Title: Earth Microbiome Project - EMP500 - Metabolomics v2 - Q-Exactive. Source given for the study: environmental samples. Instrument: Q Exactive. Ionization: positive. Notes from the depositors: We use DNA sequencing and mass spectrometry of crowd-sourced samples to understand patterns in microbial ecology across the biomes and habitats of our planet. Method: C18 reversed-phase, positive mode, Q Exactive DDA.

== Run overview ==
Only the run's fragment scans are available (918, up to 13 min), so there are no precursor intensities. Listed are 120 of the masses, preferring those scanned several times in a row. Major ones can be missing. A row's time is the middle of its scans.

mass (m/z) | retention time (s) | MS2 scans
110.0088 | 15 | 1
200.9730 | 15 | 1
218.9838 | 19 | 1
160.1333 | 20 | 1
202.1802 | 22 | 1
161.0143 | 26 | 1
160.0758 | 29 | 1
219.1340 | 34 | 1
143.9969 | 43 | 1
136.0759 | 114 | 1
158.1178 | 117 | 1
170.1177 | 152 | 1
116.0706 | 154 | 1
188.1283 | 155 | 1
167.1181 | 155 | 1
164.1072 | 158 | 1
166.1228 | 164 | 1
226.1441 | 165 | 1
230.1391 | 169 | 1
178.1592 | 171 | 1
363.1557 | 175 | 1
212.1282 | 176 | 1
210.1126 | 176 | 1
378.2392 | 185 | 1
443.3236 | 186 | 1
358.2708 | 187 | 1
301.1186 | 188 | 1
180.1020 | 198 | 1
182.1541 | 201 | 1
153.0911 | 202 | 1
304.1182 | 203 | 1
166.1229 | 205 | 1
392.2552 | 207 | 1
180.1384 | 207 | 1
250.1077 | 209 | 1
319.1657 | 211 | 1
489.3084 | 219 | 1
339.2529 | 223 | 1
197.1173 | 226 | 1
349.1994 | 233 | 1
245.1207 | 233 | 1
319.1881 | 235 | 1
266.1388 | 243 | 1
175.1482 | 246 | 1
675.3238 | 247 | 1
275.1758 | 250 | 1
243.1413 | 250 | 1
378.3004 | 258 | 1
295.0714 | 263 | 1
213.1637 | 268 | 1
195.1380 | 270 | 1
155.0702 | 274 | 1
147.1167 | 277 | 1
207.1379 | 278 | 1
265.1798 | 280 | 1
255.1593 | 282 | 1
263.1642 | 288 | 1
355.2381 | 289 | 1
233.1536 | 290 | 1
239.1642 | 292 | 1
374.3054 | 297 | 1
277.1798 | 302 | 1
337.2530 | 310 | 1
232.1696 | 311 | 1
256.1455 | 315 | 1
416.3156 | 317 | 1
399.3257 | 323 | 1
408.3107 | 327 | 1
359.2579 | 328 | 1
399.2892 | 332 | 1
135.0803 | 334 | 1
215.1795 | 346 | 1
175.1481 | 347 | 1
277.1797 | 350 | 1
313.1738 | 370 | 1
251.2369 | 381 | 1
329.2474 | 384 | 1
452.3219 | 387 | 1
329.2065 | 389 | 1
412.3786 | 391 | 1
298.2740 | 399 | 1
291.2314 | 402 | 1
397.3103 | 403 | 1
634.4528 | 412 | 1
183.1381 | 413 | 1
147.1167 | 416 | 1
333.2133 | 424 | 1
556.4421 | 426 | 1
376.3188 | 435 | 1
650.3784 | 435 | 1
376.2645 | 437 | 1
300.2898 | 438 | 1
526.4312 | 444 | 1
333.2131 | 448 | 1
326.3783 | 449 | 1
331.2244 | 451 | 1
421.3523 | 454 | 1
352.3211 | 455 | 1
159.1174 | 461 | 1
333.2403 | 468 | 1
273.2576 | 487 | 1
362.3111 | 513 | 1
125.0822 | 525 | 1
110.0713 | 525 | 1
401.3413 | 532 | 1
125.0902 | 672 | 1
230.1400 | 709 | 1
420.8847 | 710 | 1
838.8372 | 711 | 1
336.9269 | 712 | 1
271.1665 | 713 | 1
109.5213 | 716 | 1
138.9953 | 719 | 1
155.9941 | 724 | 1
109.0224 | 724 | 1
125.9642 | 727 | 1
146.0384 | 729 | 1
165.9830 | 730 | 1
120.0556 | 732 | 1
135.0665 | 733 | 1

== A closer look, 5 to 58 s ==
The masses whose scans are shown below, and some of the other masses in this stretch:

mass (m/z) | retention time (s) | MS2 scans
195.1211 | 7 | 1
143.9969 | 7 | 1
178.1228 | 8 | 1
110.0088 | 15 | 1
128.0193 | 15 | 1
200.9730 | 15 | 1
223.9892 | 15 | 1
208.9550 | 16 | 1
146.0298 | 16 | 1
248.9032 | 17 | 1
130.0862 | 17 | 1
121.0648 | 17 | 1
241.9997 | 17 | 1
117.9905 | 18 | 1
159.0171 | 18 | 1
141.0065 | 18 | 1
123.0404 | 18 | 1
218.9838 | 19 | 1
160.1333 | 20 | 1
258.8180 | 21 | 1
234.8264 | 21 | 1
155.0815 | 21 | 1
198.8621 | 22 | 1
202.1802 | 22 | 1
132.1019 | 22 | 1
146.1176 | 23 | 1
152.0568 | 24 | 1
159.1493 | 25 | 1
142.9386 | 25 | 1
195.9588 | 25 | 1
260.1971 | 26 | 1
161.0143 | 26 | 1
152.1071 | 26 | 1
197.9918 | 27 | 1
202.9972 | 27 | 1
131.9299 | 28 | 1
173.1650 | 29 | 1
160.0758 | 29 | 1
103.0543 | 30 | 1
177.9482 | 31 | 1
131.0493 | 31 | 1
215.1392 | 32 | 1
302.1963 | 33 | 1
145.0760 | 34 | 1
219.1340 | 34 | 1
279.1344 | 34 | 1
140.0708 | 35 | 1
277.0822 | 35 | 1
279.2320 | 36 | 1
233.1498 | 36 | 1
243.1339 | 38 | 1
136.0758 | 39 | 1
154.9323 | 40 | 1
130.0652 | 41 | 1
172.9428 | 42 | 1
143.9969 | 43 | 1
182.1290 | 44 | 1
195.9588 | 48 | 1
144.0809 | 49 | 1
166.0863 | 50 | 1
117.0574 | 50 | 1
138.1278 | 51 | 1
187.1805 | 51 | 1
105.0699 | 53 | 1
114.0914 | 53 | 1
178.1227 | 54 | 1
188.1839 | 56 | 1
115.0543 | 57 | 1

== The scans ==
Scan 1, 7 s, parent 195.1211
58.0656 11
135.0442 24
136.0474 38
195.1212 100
Ion formula probably C11H16NO2+. What was isolated is the M+1 isotope of that ion.

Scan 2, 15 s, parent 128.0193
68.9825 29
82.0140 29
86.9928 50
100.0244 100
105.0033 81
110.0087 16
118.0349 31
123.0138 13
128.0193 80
Reads as magnesium adduct ion (MgC3H6NO3+).

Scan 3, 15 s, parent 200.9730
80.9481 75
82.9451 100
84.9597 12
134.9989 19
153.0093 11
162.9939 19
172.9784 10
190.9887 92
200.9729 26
Likely inorganic or metal-containing ion. This scan alone may not settle the call.

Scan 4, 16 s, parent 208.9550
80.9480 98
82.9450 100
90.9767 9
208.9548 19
Likely inorganic or metal-containing ion.

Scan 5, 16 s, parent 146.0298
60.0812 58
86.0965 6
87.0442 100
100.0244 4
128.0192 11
Reads as magnesium adduct ion (MgC3H8NO4+). This scan alone may not settle the call.

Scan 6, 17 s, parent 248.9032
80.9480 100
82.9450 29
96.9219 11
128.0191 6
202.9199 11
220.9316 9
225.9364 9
Likely inorganic or metal-containing ion.

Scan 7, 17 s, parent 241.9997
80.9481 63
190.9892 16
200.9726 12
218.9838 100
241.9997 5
Likely inorganic or metal-containing ion.

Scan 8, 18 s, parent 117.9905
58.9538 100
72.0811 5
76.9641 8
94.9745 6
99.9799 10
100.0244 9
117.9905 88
Reads as magnesium adduct ion (MgC2H5NOCl+).

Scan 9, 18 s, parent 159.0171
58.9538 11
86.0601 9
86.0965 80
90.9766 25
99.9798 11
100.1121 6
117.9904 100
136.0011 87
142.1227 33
Formula: undetermined. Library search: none.

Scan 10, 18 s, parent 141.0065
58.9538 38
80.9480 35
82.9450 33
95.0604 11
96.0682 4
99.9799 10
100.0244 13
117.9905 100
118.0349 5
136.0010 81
Reads as magnesium adduct ion (MgC4H6N2Cl+).

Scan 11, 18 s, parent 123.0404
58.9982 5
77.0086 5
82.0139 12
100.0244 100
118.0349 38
Reads as magnesium adduct ion (MgC4H7N2O+).

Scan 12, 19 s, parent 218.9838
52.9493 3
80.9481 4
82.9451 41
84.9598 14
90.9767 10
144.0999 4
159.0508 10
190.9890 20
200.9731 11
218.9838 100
Likely inorganic or metal-containing ion.

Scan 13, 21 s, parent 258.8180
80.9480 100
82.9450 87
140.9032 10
Likely inorganic or metal-containing ion.

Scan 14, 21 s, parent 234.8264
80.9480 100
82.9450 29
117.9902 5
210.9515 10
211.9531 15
Likely inorganic or metal-containing ion.

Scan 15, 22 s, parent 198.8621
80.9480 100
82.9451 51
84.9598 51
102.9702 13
Likely inorganic or metal-containing ion.

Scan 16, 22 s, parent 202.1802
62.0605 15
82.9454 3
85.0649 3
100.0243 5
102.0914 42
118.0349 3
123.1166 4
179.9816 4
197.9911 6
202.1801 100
Likely 4-Hydroxy-1-(2-hydroxyethyl)-2,2,6,6-tetramethylpiperidine, CC1(C)CC(O)CC(C)(C)N1CCO (C11H23NO2, [M+H]+). Class: Piperidines.
Candidates for C11H23NO2 [M+H]+, with the chance of each: 4-Hydroxy-1-(2-hydroxyethyl)-2,2,6,6-tetramethylpiperidine, CC1(C)CC(O)CC(C)(C)N1CCO: 0.76; 1-(2-hydroxyethyl)-2,2,5,6-tetramethylpiperidin-4-ol, CC1C(O)CC(C)(C)N(CCO)C1C: 0.04; 1-(2-hydroxyethyl)-2,2,5,5-tetramethylpiperidin-4-ol, CC1(C)CN(CCO)C(C)(C)CC1O: 0.04; other: 0.16
Fragment ions: 202.1801 C11H24NO2+ precursor; 123.1166 C9H15+; 102.0914 C5H12NO+ (C6H12O lost); 85.0649 C5H9O+ (C6H15NO lost); 62.0605 C2H8NO+ (C9H16O lost)

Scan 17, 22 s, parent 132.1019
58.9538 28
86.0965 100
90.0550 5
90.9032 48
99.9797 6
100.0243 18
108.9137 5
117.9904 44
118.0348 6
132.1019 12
The ion is C6H14NO2+. Possibly formed in the source. Some main peaks are unassigned, so the spectrum may be mixed.

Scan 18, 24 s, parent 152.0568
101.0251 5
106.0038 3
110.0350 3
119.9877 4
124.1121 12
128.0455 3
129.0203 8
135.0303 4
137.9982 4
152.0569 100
The ion is C5H6N5O+.

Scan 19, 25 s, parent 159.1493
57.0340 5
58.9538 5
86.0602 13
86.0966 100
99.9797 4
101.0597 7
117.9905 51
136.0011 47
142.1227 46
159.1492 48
Ion C8H19N2O+, likely [M+H]+ of C8H18N2O; structure open. This scan alone may not settle the call.
Candidates for C8H18N2O [M+H]+, with the chance of each: C3:0 Cadaverine, CCC(=O)NCCCCCN: 0.28; CC(=O)CNCCCCCN (in silico): 0.04; N-(5-aminopentan-2-yl)propanamide, CCC(=O)NC(C)CCCN: 0.03; other: 0.65
Fragment ions: 159.1492 C8H19N2O+ precursor; 142.1227 C8H16NO+ (NH3 lost); 86.0966 C5H12N+ (C3H7NO lost); 86.0602 C4H8NO+ (C4H11N lost); 57.0340 C3H5O+ (C5H14N2 lost)

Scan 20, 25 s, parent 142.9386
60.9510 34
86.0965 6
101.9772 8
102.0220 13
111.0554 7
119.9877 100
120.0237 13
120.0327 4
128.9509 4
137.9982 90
Formula: undetermined. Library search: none.

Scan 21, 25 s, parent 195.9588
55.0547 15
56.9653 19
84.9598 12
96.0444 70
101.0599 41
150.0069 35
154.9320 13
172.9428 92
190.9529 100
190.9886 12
Likely inorganic or metal-containing ion. This scan alone may not settle the call.

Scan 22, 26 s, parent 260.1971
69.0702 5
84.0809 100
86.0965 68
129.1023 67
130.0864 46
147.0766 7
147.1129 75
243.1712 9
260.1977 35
Tentatively H-Lys-Leu-OH, CC(C)CC(NC(=O)C(N)CCCCN)C(=O)O or a related isomer (C12H25N3O3, [M+H]+). Class: Carboxylic acids and derivatives.
Fragment ions: 260.1977 C12H26N3O3+ precursor; 243.1712 C12H23N2O3+ (NH3 lost); 147.1129 C6H15N2O2+ (C6H11NO lost); 147.0766 C5H11N2O3+ (C7H15N lost); 130.0864 C6H12NO2+ (C6H14N2O lost); 129.1023 C6H13N2O+ (C6H13NO2 lost); 86.0965 C5H12N+ (C7H14N2O3 lost); 84.0809 C5H10N+ (C7H16N2O3 lost); 69.0702 C5H9+ (C7H17N3O3 lost)

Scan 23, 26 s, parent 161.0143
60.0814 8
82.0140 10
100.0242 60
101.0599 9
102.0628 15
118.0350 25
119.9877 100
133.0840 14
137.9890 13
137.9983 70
Formula: undetermined. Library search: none.

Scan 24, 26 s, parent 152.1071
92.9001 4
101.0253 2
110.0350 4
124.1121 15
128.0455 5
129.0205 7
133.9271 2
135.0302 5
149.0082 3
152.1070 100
The ion is C9H14NO+.

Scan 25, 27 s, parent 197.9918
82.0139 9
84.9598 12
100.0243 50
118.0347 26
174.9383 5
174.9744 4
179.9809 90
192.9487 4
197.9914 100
Losses from the precursor: H2O to 179.9809, SO3 to 118.0347. Formula: undetermined. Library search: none.

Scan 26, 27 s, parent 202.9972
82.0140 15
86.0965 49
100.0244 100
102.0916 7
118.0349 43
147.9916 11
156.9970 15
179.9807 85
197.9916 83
Reads as magnesium adduct ion (MgC4H7N2O4S+).

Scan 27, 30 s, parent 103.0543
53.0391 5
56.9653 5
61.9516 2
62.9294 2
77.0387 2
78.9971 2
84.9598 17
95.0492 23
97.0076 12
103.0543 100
The ion is C8H7+. This scan alone may not settle the call.

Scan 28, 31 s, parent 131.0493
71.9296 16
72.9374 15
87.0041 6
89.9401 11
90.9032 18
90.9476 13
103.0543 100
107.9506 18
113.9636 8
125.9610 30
Tentatively Cinnamic acid, O=C(O)C=Cc1ccccc1 (C9H8O2, [M+H-H2O]+). Some main peaks are unassigned, so the spectrum may be mixed.

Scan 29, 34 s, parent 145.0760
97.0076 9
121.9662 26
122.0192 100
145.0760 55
Ion formula probably C9H9N2+. Possibly formed in the source. Some main peaks are unassigned, so the spectrum may be mixed.

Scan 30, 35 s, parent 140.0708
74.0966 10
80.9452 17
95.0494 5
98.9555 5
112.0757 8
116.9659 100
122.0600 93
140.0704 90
The ion is C7H10NO2+. This scan alone may not settle the call.

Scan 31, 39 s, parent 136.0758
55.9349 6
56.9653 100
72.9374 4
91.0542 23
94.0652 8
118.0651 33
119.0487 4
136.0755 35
The ion is C8H10NO+.

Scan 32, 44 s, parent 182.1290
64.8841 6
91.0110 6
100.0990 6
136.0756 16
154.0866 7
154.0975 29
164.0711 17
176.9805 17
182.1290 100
The ion is C9H16N3O+. This scan alone may not settle the call.

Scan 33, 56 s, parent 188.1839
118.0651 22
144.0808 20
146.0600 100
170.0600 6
Ion formula probably C10H23N2O+. What was isolated is the M+1 isotope of that ion.

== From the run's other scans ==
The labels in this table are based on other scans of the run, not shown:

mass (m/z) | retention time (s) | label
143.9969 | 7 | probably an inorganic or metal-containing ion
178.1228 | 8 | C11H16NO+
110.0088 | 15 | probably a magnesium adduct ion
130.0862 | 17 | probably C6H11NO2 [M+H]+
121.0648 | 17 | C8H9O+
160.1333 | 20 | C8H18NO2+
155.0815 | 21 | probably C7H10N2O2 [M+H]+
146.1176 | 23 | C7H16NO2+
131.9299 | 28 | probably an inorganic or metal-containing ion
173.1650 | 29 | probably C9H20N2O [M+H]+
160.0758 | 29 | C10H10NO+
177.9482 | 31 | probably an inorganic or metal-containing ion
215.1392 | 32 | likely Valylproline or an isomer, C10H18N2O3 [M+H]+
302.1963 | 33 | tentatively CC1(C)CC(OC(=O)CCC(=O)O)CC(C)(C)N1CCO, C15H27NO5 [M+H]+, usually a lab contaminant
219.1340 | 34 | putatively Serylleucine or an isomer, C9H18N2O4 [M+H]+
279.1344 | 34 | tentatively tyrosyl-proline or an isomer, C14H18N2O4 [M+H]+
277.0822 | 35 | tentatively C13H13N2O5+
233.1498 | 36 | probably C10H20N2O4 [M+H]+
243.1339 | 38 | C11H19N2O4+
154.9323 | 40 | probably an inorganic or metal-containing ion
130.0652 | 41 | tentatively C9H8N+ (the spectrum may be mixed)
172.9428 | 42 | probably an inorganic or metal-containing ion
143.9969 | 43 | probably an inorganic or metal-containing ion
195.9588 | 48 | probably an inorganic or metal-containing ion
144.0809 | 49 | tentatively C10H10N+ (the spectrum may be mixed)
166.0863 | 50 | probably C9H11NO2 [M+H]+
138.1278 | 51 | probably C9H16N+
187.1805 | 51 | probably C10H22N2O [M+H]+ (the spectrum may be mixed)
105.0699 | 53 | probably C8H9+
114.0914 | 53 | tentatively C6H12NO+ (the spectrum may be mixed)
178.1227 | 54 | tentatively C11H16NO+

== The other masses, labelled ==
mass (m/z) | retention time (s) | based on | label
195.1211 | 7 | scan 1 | perhaps an isotope peak of C11H16NO2+
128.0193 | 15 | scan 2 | probably a magnesium adduct ion
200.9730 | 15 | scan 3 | probably an inorganic or metal-containing ion
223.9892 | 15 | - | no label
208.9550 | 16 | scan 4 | probably an inorganic or metal-containing ion
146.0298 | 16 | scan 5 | probably a magnesium adduct ion
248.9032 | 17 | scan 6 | probably an inorganic or metal-containing ion
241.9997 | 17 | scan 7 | probably an inorganic or metal-containing ion
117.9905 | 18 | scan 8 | probably a magnesium adduct ion
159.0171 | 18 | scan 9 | no label
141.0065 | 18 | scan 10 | probably a magnesium adduct ion
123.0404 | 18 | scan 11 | probably a magnesium adduct ion
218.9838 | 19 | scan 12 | probably an inorganic or metal-containing ion
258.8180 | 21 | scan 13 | probably an inorganic or metal-containing ion
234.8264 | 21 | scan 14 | probably an inorganic or metal-containing ion
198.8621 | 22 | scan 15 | probably an inorganic or metal-containing ion
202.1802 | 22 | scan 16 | likely 4-Hydroxy-1-(2-hydroxyethyl)-2,2,6,6-tetramethylpiperidine, C11H23NO2 [M+H]+, usually a lab contaminant
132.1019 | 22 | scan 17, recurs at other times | probably C6H14NO2+ (the spectrum may be mixed) (perhaps background, or a peak's tail)
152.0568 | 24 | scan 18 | probably C5H6N5O+
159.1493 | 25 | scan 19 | probably C8H18N2O [M+H]+
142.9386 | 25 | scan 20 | no label
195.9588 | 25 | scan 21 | probably an inorganic or metal-containing ion
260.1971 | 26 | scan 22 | tentatively H-Lys-Leu-OH or an isomer, C12H25N3O3 [M+H]+
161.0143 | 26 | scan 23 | no label
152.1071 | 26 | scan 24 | probably C9H14NO+
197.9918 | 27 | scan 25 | no label
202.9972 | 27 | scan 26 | probably a magnesium adduct ion
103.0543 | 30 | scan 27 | probably C8H7+
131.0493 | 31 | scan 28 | tentatively Cinnamic acid, C9H8O2 [M+H-H2O]+ (the spectrum may be mixed)
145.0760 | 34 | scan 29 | tentatively C9H9N2+ (the spectrum may be mixed)
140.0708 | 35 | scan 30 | probably C7H10NO2+
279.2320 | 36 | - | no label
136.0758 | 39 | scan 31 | probably C8H10NO+
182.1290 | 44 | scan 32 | probably C9H16N3O+
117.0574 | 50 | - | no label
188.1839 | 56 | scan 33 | perhaps an isotope peak of C10H23N2O+
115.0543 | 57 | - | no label